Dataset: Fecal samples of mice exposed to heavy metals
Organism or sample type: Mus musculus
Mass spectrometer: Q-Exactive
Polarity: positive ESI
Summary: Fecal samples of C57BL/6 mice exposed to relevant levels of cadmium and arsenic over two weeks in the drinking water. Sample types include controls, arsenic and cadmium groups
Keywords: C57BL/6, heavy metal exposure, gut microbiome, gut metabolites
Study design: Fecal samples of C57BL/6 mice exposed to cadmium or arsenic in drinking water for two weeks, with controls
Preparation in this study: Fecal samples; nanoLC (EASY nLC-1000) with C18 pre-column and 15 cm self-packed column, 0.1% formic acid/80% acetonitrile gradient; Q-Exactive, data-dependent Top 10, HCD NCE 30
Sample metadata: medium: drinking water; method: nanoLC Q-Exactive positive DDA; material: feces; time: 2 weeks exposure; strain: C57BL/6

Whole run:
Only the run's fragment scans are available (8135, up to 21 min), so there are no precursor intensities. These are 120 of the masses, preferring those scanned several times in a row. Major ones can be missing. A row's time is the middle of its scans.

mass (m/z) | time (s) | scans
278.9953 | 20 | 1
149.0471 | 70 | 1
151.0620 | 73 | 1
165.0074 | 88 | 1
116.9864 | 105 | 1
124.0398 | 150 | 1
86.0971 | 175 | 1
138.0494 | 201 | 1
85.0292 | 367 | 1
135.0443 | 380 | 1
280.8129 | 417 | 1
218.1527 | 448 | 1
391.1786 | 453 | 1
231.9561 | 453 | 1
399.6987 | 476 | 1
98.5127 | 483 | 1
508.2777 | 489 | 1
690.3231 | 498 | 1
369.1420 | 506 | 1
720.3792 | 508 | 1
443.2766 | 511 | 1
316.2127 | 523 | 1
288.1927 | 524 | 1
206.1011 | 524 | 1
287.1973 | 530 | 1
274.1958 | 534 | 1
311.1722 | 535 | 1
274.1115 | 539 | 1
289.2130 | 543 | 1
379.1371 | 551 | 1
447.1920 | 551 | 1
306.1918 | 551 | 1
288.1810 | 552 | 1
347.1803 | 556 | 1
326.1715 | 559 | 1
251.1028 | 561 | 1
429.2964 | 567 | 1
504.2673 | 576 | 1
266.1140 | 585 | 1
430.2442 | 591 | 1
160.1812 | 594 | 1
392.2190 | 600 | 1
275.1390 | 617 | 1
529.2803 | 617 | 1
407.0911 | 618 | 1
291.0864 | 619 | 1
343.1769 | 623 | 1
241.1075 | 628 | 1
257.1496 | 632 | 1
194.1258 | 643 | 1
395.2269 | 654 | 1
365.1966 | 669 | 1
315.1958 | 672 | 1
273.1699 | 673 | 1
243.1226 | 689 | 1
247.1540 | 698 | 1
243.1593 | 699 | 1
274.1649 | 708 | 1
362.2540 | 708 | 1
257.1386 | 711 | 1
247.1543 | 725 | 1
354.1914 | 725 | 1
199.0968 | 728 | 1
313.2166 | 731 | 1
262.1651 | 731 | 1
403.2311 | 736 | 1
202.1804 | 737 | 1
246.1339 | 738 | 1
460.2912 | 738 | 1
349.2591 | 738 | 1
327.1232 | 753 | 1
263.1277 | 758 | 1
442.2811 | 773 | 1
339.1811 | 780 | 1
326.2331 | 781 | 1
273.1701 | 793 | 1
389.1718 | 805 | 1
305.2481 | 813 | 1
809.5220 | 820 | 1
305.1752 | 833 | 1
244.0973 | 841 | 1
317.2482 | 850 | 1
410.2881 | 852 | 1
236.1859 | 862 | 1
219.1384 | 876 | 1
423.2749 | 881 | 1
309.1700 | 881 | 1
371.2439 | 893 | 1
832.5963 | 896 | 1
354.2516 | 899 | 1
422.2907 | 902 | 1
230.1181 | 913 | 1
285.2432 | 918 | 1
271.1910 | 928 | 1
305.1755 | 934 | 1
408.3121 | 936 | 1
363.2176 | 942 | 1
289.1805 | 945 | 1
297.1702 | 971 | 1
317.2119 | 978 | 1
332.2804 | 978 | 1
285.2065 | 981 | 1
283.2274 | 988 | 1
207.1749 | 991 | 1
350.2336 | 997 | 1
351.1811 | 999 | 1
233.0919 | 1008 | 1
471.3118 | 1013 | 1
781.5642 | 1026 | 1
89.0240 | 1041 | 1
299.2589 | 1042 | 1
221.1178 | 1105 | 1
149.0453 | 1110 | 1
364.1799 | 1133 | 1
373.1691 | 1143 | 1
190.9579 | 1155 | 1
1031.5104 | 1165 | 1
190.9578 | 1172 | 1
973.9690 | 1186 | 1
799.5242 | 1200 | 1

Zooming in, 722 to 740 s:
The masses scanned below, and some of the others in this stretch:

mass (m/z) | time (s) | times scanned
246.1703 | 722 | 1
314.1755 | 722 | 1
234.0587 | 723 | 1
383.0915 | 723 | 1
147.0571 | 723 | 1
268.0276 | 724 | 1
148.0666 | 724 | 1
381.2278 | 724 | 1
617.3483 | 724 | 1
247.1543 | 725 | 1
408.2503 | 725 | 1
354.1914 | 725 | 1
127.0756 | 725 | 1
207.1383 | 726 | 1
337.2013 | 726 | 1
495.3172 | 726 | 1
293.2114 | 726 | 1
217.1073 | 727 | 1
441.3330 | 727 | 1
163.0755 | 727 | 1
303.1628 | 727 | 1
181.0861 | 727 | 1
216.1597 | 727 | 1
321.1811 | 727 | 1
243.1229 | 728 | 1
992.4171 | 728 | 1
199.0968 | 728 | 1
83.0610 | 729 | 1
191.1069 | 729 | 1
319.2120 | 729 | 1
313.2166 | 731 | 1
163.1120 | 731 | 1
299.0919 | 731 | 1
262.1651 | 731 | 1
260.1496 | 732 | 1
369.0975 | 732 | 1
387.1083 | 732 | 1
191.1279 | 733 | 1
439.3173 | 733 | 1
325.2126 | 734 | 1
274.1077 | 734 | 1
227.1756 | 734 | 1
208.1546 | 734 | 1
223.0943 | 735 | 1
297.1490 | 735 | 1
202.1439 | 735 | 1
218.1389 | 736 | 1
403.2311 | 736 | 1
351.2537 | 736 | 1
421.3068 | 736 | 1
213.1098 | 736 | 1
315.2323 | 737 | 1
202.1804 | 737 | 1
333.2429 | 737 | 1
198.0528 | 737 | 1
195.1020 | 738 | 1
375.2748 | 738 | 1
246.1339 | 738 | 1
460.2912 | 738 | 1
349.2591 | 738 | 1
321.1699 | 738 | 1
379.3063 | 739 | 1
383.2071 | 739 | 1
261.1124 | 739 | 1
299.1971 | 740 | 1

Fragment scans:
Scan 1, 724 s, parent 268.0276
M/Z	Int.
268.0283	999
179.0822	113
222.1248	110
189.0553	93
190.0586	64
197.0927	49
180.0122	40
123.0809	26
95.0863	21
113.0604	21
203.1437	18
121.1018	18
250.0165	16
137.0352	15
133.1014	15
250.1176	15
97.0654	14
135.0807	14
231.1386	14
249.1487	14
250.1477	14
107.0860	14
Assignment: Tentative composition C11H10NO5S+. This ion alone may not settle the call.

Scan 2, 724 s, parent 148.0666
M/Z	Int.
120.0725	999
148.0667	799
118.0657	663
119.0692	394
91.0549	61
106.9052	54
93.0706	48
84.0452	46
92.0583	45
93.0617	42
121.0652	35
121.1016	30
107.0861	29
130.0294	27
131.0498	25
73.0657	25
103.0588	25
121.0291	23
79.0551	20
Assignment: Precursor loses CO to 120.0725.

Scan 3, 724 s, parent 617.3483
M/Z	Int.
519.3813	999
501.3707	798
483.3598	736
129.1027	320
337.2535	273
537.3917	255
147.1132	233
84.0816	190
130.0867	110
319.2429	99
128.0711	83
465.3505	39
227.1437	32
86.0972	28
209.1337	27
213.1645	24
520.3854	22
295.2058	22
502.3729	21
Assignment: Ion C30H53N2O9S+, likely [M+H]+ of C30H52N2O9S; structure open. Class: Steroids and steroid derivatives.
Candidates for C30H52N2O9S [M+H]+, with the chance of each: 11% CC(CCC(=O)NC(CCCCN)C(=O)O)C1CCC2C3C(O)CC4CC(OS(=O)(=O)O)CCC4(C)C3CC(O)C12C (in silico); 89% none of these
Peaks: 84.0816: C5H10N+; 128.0711: C6H10NO2+; 129.1027: C6H13N2O+; 130.0867: C6H12NO2+; 147.1132: C6H15N2O2+; 483.3598: C27H49NO6+•; 519.3813: C30H51N2O5+; 537.3917: C30H53N2O6+

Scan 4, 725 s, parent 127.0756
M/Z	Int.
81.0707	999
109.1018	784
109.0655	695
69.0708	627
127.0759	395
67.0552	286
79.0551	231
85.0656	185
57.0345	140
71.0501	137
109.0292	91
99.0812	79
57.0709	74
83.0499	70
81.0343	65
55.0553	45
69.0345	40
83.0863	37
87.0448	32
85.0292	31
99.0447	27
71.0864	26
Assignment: Ion C7H11O2+, likely [M+H]+ of C7H10O2; structure open.
Peaks: 55.0553: C4H7+; 57.0345: C3H5O+; 57.0709: C4H9+; 67.0552: C5H7+; 69.0345: C4H5O+; 69.0708: C5H9+; 71.0501: C4H7O+; 79.0551: C6H7+; 81.0343: C5H5O+; 81.0707: C6H9+; 83.0499: C5H7O+; 85.0656: C5H9O+; 99.0812: C6H11O+; 109.0655: C7H9O+; 127.0759: C7H11O2+ precursor

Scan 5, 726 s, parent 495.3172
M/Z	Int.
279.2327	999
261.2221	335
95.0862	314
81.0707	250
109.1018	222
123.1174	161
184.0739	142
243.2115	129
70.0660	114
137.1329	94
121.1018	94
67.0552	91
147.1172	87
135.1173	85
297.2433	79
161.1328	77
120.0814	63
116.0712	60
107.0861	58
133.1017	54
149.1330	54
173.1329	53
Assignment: By mass alone: 173.1329 C13H17+, 161.1328 C12H17+, 149.1330 C11H17+, 147.1172 C11H15+, 137.1329 C10H17+, 135.1173 C10H15+, 133.1017 C10H13+, 123.1174 C9H15+, 121.1018 C9H13+, 120.0814 C8H10N+, 116.0712 C5H10NO2+, 109.1018 C8H13+, 107.0861 C8H11+, 95.0862 C7H11+, 81.0707 C6H9+, 70.0660 C4H8N+, 67.0552 C5H7+.

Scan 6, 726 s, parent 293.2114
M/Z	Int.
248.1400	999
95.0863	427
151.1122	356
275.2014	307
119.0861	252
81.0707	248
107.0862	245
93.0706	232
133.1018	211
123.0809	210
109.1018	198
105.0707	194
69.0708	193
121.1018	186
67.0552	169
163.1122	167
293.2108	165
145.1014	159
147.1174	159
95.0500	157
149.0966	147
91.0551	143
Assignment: The ion is C18H29O3+.
Candidates for C18H28O3 [M+H]+, with the chance of each: 6% 12,13(S)-EOTrE, CCC=CCC1OC1=CC=CCCCCCCCC(=O)O; 3% FA 18:4+1O, CCC=CCC1C(=O)C=CC1CCCCCCCC(=O)O; 91% none of these
Peaks: 67.0552: C5H7+; 69.0708: C5H9+; 81.0707: C6H9+; 91.0551: C7H7+; 93.0706: C7H9+; 95.0500: C6H7O+; 95.0863: C7H11+; 105.0707: C8H9+; 107.0862: C8H11+; 109.1018: C8H13+; 119.0861: C9H11+; 121.1018: C9H13+; 123.0809: C8H11O+; 133.1018: C10H13+; 145.1014: C11H13+; 147.1174: C11H15+; 149.0966: C10H13O+; 151.1122: C10H15O+; 163.1122: C11H15O+; 275.2014: C18H27O2+; 293.2108: C18H29O3+ precursor

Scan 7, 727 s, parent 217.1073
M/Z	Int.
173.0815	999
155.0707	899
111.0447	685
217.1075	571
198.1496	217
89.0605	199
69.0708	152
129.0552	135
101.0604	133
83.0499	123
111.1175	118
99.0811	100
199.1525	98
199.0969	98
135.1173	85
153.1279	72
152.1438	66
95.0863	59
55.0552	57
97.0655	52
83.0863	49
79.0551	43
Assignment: Ion C10H17O5+, likely [M+H]+ of C10H16O5; structure open.
Peaks: 55.0552: C4H7+; 69.0708: C5H9+; 79.0551: C6H7+; 83.0499: C5H7O+; 83.0863: C6H11+; 89.0605: C4H9O2+; 95.0863: C7H11+; 97.0655: C6H9O+; 99.0811: C6H11O+; 101.0604: C5H9O2+; 111.0447: C6H7O2+; 111.1175: C8H15+; 129.0552: C6H9O3+; 155.0707: C8H11O3+; 173.0815: C8H13O4+; 199.0969: C10H15O4+; 217.1075: C10H17O5+ precursor

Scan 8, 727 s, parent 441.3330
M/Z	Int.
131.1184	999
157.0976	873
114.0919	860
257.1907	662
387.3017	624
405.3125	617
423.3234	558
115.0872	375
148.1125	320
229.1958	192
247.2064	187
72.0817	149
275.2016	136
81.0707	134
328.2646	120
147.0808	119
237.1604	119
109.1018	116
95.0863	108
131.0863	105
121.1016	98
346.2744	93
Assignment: Ion C24H45N2O5+, likely [M+H]+ of C24H44N2O5; structure open.
Peaks: 72.0817: C4H10N+; 81.0707: C6H9+; 95.0863: C7H11+; 109.1018: C8H13+; 114.0919: C6H12NO+; 115.0872: C5H11N2O+; 121.1016: C9H13+; 131.0863: C10H11+; 131.1184: C6H15N2O+; 147.0808: C10H11O+; 148.1125: C10H14N+; 157.0976: C7H13N2O2+; 229.1958: C17H25+; 237.1604: C13H21N2O2+; 247.2064: C17H27O+; 328.2646: C22H34NO+; 346.2744: C22H36NO2+; 387.3017: C24H39N2O2+; 405.3125: C24H41N2O3+; 423.3234: C24H43N2O4+

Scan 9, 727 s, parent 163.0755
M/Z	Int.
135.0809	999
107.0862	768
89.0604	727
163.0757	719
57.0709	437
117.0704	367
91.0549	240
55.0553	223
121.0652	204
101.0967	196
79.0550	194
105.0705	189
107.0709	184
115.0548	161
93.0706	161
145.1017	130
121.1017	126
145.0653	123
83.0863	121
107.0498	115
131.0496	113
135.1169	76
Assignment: The ion is C10H11O2+. This scan alone may not settle the call.
Peaks: 55.0553: C4H7+; 79.0550: C6H7+; 91.0549: C7H7+; 93.0706: C7H9+; 105.0705: C8H9+; 107.0498: C7H7O+; 107.0862: C8H11+; 115.0548: C9H7+; 117.0704: C9H9+; 121.0652: C8H9O+; 131.0496: C9H7O+; 135.0809: C9H11O+; 145.0653: C10H9O+; 163.0757: C10H11O2+ precursor

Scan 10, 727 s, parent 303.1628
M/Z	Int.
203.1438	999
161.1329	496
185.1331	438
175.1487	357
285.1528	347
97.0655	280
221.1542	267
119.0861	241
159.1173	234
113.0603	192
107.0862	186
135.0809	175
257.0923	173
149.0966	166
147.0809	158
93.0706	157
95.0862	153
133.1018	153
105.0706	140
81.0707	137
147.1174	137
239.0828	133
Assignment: Candidate ion formulas, none certain: C15H27O4S+ 0.85; C18H24ClN2+ 0.15. If right, neutral C15H26O4S, [M+H]+. Under C15H27O4S+: assigned product ions: 285.1528 C15H25O3S+, 221.1542 C14H21O2+, 203.1438 C14H19O+, 185.1331 C14H17+, 175.1487 C13H19+, 161.1329 C12H17+, 159.1173 C12H15+, 149.0966 C10H13O+, 147.1174 C11H15+, 147.0809 C10H11O+, 135.0809 C9H11O+, 133.1018 C10H13+, 119.0861 C9H11+, 113.0603 C6H9O2+, 107.0862 C8H11+, 105.0706 C8H9+, 97.0655 C6H9O+, 95.0862 C7H11+, 93.0706 C7H9+, 81.0707 C6H9+. Precursor loses H2O to 285.1528.

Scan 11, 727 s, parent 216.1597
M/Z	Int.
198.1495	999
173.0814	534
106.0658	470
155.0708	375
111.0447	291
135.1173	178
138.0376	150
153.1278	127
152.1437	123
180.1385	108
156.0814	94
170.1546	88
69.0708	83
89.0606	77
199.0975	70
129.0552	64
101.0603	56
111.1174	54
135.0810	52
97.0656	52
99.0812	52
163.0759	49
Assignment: Ion C11H22NO3+, likely [M+H]+ of C11H21NO3; structure open.
Peaks: 69.0708: C5H9+; 97.0656: C6H9O+; 99.0812: C6H11O+; 101.0603: C5H9O2+; 106.0658: C7H8N+; 111.0447: C6H7O2+; 111.1174: C8H15+; 129.0552: C6H9O3+; 135.0810: C9H11O+; 135.1173: C10H15+; 152.1437: C10H18N+; 153.1278: C10H17O+; 170.1546: C10H20NO+; 180.1385: C11H18NO+; 198.1495: C11H20NO2+

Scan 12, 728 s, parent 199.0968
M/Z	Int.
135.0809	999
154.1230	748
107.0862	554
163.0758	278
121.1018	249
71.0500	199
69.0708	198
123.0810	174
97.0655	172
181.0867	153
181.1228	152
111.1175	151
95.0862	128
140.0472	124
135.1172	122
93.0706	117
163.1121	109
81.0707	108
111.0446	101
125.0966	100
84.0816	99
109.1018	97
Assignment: Ion C10H15O4+, likely [M+H]+ of C10H14O4; structure open.
Peaks: 69.0708: C5H9+; 71.0500: C4H7O+; 81.0707: C6H9+; 93.0706: C7H9+; 95.0862: C7H11+; 97.0655: C6H9O+; 107.0862: C8H11+; 109.1018: C8H13+; 111.0446: C6H7O2+; 111.1175: C8H15+; 121.1018: C9H13+; 123.0810: C8H11O+; 125.0966: C8H13O+; 135.0809: C9H11O+; 140.0472: C7H8O3+•; 163.0758: C10H11O2+; 181.0867: C10H13O3+

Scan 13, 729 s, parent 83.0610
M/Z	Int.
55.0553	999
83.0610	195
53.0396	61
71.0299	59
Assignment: Ion C4H7N2+, likely [M+H]+ of C4H6N2; structure open.

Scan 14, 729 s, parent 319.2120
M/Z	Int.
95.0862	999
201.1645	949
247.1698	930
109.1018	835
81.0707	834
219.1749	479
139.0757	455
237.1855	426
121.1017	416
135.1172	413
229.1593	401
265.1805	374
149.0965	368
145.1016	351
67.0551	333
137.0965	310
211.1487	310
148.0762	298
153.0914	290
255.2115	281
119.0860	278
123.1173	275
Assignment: Ion C16H31O6+, likely [M+H]+ of C16H30O6; structure open. Class: Fatty Acyls.
Candidates for C16H30O6 [M+H]+, with the chance of each: 23% 7,8-dihydroxyhexadecanedioic acid, O=C(O)CCCCCCCC(O)C(O)CCCCCC(=O)O; 77% none of these
Peaks: 67.0551: C5H7+; 81.0707: C6H9+; 95.0862: C7H11+; 109.1018: C8H13+; 119.0860: C9H11+; 121.1017: C9H13+; 123.1173: C9H15+; 135.1172: C10H15+; 137.0965: C9H13O+; 139.0757: C8H11O2+; 145.1016: C11H13+; 149.0965: C10H13O+; 153.0914: C9H13O2+; 201.1645: C15H21+; 219.1749: C15H23O+; 229.1593: C16H21O+; 237.1855: C15H25O2+; 247.1698: C16H23O2+; 265.1805: C16H25O3+

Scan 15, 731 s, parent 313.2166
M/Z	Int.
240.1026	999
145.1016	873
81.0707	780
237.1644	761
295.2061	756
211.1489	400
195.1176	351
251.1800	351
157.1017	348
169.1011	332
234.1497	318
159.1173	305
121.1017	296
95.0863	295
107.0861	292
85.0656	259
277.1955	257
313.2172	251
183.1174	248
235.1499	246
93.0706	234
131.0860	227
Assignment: The ion is C21H29O2+.
Peaks: 81.0707: C6H9+; 85.0656: C5H9O+; 93.0706: C7H9+; 95.0863: C7H11+; 107.0861: C8H11+; 121.1017: C9H13+; 131.0860: C10H11+; 145.1016: C11H13+; 157.1017: C12H13+; 159.1173: C12H15+; 169.1011: C13H13+; 183.1174: C14H15+; 195.1176: C15H15+; 211.1489: C16H19+; 235.1499: C18H19+; 237.1644: C18H21+; 251.1800: C19H23+; 277.1955: C21H25+; 295.2061: C21H27O+; 313.2172: C21H29O2+ precursor

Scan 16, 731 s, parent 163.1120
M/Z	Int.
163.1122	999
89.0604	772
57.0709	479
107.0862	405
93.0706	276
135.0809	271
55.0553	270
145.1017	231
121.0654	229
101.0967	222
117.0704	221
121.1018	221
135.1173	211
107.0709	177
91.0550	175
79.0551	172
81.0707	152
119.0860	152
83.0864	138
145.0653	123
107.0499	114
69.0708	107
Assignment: The ion is C11H15O+.
Peaks: 55.0553: C4H7+; 57.0709: C4H9+; 69.0708: C5H9+; 79.0551: C6H7+; 81.0707: C6H9+; 83.0864: C6H11+; 91.0550: C7H7+; 93.0706: C7H9+; 107.0499: C7H7O+; 107.0862: C8H11+; 117.0704: C9H9+; 119.0860: C9H11+; 121.0654: C8H9O+; 121.1018: C9H13+; 135.0809: C9H11O+; 135.1173: C10H15+; 145.1017: C11H13+; 163.1122: C11H15O+ precursor

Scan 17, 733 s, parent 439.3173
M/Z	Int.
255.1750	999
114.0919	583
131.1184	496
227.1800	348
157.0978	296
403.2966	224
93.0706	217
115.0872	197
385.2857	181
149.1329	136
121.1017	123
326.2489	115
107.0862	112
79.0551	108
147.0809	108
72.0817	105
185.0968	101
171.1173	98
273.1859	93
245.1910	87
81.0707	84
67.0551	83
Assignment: Ion C24H43N2O5+, likely [M+H]+ of C24H42N2O5; structure open.
Peaks: 67.0551: C5H7+; 72.0817: C4H10N+; 79.0551: C6H7+; 81.0707: C6H9+; 93.0706: C7H9+; 107.0862: C8H11+; 114.0919: C6H12NO+; 115.0872: C5H11N2O+; 121.1017: C9H13+; 131.1184: C6H15N2O+; 147.0809: C10H11O+; 149.1329: C11H17+; 157.0978: C7H13N2O2+; 171.1173: C13H15+; 185.0968: C13H13O+; 227.1800: C17H23+; 245.1910: C17H25O+; 326.2489: C22H32NO+; 385.2857: C24H37N2O2+; 403.2966: C24H39N2O3+

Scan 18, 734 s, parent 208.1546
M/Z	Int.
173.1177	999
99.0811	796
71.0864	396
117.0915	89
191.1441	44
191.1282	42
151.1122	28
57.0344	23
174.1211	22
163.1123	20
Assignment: [M+NH4]+ of C9H18O4; best candidate, uncertain: [(2R)-2,3-dihydroxypropyl] hexanoate, CCCCCC(=O)OCC(O)CO. Class: Glycerolipids.
Candidates for C9H18O4 [M+NH4]+, with the chance of each: 53% [(2R)-2,3-dihydroxypropyl] hexanoate, CCCCCC(=O)OCC(O)CO; 47% none of these
Peaks: 71.0864: C5H11+; 99.0811: C6H11O+; 117.0915: C6H13O2+; 173.1177: C9H17O3+; 191.1282: C9H19O4+

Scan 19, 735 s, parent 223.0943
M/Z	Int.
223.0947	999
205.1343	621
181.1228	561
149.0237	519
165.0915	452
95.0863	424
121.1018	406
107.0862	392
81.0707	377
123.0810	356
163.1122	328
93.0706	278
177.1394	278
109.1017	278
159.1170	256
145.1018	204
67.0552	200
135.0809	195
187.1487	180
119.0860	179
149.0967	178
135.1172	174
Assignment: The ion is C10H16NaO4+. This ion alone may not settle the call.
Peaks: 67.0552: C5H7+; 81.0707: C6H9+; 93.0706: C7H9+; 95.0863: C7H11+; 107.0862: C8H11+; 109.1017: C8H13+; 119.0860: C9H11+; 121.1018: C9H13+; 123.0810: C8H11O+; 135.0809: C9H11O+; 149.0967: C10H13O+; 165.0915: C10H13O2+; 223.0947: C10H16NaO4+ precursor

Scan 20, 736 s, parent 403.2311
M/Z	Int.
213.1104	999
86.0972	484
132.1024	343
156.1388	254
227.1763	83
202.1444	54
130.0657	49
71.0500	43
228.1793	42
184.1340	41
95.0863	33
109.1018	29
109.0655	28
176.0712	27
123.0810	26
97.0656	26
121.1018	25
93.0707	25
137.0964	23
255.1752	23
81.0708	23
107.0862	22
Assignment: Appears at about the same time as scan 18, and the two masses fit one molecule, C9H18O4, as [M+NH4]+ there and [2M+Na]+ here. Going by this scan only: By mass alone: 86.0972 C5H12N+. Often a marker: 86.0972 (leucine or isoleucine immonium); isomers are possible.

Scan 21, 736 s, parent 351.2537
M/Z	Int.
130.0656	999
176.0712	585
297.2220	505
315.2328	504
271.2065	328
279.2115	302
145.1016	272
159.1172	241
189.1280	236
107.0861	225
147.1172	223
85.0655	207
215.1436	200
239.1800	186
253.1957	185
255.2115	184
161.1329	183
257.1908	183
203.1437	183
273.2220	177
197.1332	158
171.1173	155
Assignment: Ion C21H35O4+, likely [M+H]+ of C21H34O4; structure open. Class: Steroids and steroid derivatives.
Peaks: 85.0655: C5H9O+; 107.0861: C8H11+; 145.1016: C11H13+; 147.1172: C11H15+; 159.1172: C12H15+; 161.1329: C12H17+; 171.1173: C13H15+; 189.1280: C13H17O+; 203.1437: C14H19O+; 239.1800: C18H23+; 253.1957: C19H25+; 255.2115: C19H27+; 257.1908: C18H25O+; 271.2065: C19H27O+; 273.2220: C19H29O+; 279.2115: C21H27+; 297.2220: C21H29O+; 315.2328: C21H31O2+

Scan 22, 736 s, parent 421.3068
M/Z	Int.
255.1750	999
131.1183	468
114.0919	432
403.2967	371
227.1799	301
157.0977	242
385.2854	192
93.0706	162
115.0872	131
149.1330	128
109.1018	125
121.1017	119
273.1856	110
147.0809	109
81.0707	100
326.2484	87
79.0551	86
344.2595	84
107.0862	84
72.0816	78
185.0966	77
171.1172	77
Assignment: Comes out with scan 17, and the two masses fit one molecule, C24H42N2O5, as [M+H]+ there and [M+H-H2O]+ here. The ion is then C24H41N2O4+.
Peaks: 72.0816: C4H10N+; 79.0551: C6H7+; 81.0707: C6H9+; 93.0706: C7H9+; 107.0862: C8H11+; 109.1018: C8H13+; 114.0919: C6H12NO+; 115.0872: C5H11N2O+; 121.1017: C9H13+; 131.1183: C6H15N2O+; 147.0809: C10H11O+; 149.1330: C11H17+; 157.0977: C7H13N2O2+; 171.1172: C13H15+; 185.0966: C13H13O+; 227.1799: C17H23+; 273.1856: C18H25O2+; 326.2484: C22H32NO+; 344.2595: C22H34NO2+; 385.2854: C24H37N2O2+; 403.2967: C24H39N2O3+

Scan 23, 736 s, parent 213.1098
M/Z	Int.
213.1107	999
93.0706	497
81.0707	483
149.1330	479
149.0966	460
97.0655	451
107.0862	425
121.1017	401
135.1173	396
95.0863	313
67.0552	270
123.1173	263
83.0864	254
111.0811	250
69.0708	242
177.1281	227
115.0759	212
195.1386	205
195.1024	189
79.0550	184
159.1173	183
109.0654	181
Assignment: Ion C9H18NaO4+, likely [M+Na]+ of C9H18O4; structure open. Class: Glycerolipids. This ion alone may not settle the call.
Peaks: 67.0552: C5H7+; 69.0708: C5H9+; 79.0550: C6H7+; 81.0707: C6H9+; 83.0864: C6H11+; 93.0706: C7H9+; 95.0863: C7H11+; 97.0655: C6H9O+; 107.0862: C8H11+; 109.0654: C7H9O+; 111.0811: C7H11O+; 115.0759: C6H11O2+; 121.1017: C9H13+; 213.1107: C9H18NaO4+ precursor

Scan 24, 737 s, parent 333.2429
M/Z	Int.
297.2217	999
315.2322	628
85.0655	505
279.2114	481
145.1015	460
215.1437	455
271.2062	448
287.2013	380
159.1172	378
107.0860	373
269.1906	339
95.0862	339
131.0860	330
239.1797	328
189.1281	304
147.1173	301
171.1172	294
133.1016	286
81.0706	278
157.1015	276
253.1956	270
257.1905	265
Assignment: Formula C21H32O3, ion [M+H]+. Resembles Alfaxalone (CC(=O)C1CCC2C3CCC4CC(O)CCC4(C)C3C(=O)CC12C) but not peak for peak; possibly an isomer. Class: Steroids and steroid derivatives.
Peaks: 81.0706: C6H9+; 85.0655: C5H9O+; 95.0862: C7H11+; 107.0860: C8H11+; 131.0860: C10H11+; 133.1016: C10H13+; 145.1015: C11H13+; 147.1173: C11H15+; 157.1015: C12H13+; 159.1172: C12H15+; 171.1172: C13H15+; 215.1437: C15H19O+; 279.2114: C21H27+; 297.2217: C21H29O+; 315.2322: C21H31O2+

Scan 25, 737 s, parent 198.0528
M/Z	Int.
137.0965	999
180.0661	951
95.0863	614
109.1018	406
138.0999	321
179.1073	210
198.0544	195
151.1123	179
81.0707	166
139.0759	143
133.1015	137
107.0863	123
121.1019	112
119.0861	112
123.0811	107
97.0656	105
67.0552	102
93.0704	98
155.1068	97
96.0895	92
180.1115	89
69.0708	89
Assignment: The ion is C10H9NNaO2+. This ion alone may not settle the call. Some main peaks are unassigned, so the spectrum may be mixed.

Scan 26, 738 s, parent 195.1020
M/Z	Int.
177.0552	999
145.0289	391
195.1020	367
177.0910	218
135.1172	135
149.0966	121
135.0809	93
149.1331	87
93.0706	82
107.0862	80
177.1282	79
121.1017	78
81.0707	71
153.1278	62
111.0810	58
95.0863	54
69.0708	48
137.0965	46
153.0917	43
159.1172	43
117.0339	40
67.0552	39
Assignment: Ion C11H15O3+, likely [M+H]+ of C11H14O3; structure open. Some main peaks are unassigned, so the spectrum may be mixed.

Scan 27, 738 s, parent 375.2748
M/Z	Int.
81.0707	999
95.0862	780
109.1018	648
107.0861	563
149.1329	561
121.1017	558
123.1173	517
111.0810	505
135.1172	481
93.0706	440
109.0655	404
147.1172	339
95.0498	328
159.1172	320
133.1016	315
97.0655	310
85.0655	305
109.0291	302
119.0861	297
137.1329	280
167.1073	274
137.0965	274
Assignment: Ion C20H39O6+, likely [M+H]+ of C20H38O6; structure open.
Peaks: 81.0707: C6H9+; 85.0655: C5H9O+; 93.0706: C7H9+; 95.0498: C6H7O+; 95.0862: C7H11+; 97.0655: C6H9O+; 107.0861: C8H11+; 109.0291: C6H5O2+; 109.0655: C7H9O+; 109.1018: C8H13+; 111.0810: C7H11O+; 119.0861: C9H11+; 121.1017: C9H13+; 123.1173: C9H15+; 133.1016: C10H13+; 135.1172: C10H15+; 137.0965: C9H13O+; 137.1329: C10H17+; 147.1172: C11H15+; 149.1329: C11H17+; 159.1172: C12H15+; 167.1073: C10H15O2+

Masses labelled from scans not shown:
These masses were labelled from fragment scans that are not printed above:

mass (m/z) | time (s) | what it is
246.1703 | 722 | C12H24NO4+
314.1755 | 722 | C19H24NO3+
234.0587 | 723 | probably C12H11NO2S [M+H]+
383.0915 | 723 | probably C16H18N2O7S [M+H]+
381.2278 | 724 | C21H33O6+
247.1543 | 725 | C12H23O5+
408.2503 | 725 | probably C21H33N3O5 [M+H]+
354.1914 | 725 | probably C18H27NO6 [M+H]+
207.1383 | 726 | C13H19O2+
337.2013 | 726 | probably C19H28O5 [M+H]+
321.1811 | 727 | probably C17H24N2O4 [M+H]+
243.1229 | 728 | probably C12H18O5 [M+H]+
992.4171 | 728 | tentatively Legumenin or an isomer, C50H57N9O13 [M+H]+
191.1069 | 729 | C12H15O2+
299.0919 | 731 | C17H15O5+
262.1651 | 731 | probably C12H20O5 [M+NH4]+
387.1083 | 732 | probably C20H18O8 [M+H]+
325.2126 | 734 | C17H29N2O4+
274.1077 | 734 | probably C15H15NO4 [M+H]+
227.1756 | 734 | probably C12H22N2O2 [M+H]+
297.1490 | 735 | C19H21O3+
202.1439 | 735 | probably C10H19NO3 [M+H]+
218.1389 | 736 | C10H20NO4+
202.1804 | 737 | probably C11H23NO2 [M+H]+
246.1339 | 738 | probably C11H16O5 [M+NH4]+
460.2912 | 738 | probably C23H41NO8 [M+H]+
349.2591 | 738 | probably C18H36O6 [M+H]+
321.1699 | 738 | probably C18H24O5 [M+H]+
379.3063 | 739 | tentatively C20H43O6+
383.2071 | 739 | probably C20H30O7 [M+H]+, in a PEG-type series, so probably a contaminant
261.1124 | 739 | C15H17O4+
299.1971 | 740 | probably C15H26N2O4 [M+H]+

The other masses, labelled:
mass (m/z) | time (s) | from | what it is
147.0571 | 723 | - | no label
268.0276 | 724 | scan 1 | tentatively C11H10NO5S+
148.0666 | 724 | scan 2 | no label
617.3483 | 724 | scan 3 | probably C30H52N2O9S [M+H]+
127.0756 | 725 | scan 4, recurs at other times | probably C7H10O2 [M+H]+ (perhaps background, or a peak's tail)
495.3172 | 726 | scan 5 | no label
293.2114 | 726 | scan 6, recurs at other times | C18H29O3+ (perhaps background, or a peak's tail)
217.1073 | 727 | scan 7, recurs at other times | probably C10H16O5 [M+H]+ (perhaps background, or a peak's tail)
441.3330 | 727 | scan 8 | probably C24H44N2O5 [M+H]+
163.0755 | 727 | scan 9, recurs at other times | probably C10H11O2+ (perhaps background, or a peak's tail)
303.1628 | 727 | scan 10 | no label
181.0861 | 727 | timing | probably [M+H-H2O]+ of the molecule that gives 199.0968 (C10H14O4)
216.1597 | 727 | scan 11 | probably C11H21NO3 [M+H]+
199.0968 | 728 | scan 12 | probably C10H14O4 [M+H]+
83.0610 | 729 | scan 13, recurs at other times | probably C4H6N2 [M+H]+ (perhaps background, or a peak's tail)
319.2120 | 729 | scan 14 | probably C16H30O6 [M+H]+
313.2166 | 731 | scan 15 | C21H29O2+
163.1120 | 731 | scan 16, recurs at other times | C11H15O+ (perhaps background, or a peak's tail)
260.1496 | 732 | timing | probably [M+NH4]+ of the molecule that gives 243.1229 (C12H18O5)
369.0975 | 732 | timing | probably [M+H-H2O]+ of the molecule that gives 387.1083 (C20H18O8)
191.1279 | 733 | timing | probably [M+H]+ of the molecule that gives 208.1546 (tentatively [(2R)-2,3-dihydroxypropyl] hexanoate)
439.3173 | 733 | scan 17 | probably C24H42N2O5 [M+H]+
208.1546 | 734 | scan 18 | tentatively [(2R)-2,3-dihydroxypropyl] hexanoate, C9H18O4 [M+NH4]+
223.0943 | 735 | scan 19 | probably C10H16NaO4+
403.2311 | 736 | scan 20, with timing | probably [2M+Na]+ of the molecule that gives 208.1546 (tentatively [(2R)-2,3-dihydroxypropyl] hexanoate)
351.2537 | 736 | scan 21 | probably C21H34O4 [M+H]+
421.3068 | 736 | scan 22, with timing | probably [M+H-H2O]+ of the molecule that gives 439.3173 (C24H42N2O5)
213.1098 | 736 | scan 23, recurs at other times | probably C9H18O4 [M+Na]+ (perhaps background, or a peak's tail)
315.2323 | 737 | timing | probably [M+H-H2O]+ of the molecule that gives 333.2429 (tentatively Alfaxalone or an isomer)
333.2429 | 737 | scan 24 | tentatively Alfaxalone or an isomer, C21H32O3 [M+H]+
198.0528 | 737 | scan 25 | probably C10H9NNaO2+ (the spectrum may be mixed)
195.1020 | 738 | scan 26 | probably C11H14O3 [M+H]+ (the spectrum may be mixed)
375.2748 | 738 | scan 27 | probably C20H38O6 [M+H]+

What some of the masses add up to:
- At 728 s, 2 masses probably come from one molecule, C12H18O5: 243.1229 [M+H]+ and 260.1496 [M+NH4]+.
- At 728 s, 2 masses probably come from one molecule, C10H14O4: 199.0968 [M+H]+ and 181.0861 [M+H-H2O]+.
- At 732 s, 2 masses probably come from one molecule, C20H18O8: 387.1083 [M+H]+ and 369.0975 [M+H-H2O]+.
- At 733 s, 2 masses probably come from one molecule, C24H42N2O5: 439.3173 [M+H]+ and 421.3068 [M+H-H2O]+.
- At 734 s, 3 masses probably come from one molecule, tentatively [(2R)-2,3-dihydroxypropyl] hexanoate (C9H18O4): 208.1546 [M+NH4]+, 191.1279 [M+H]+ and 403.2311 [2M+Na]+.
- At 737 s, 2 masses probably come from one molecule, tentatively Alfaxalone or an isomer (C21H32O3): 333.2429 [M+H]+ and 315.2323 [M+H-H2O]+.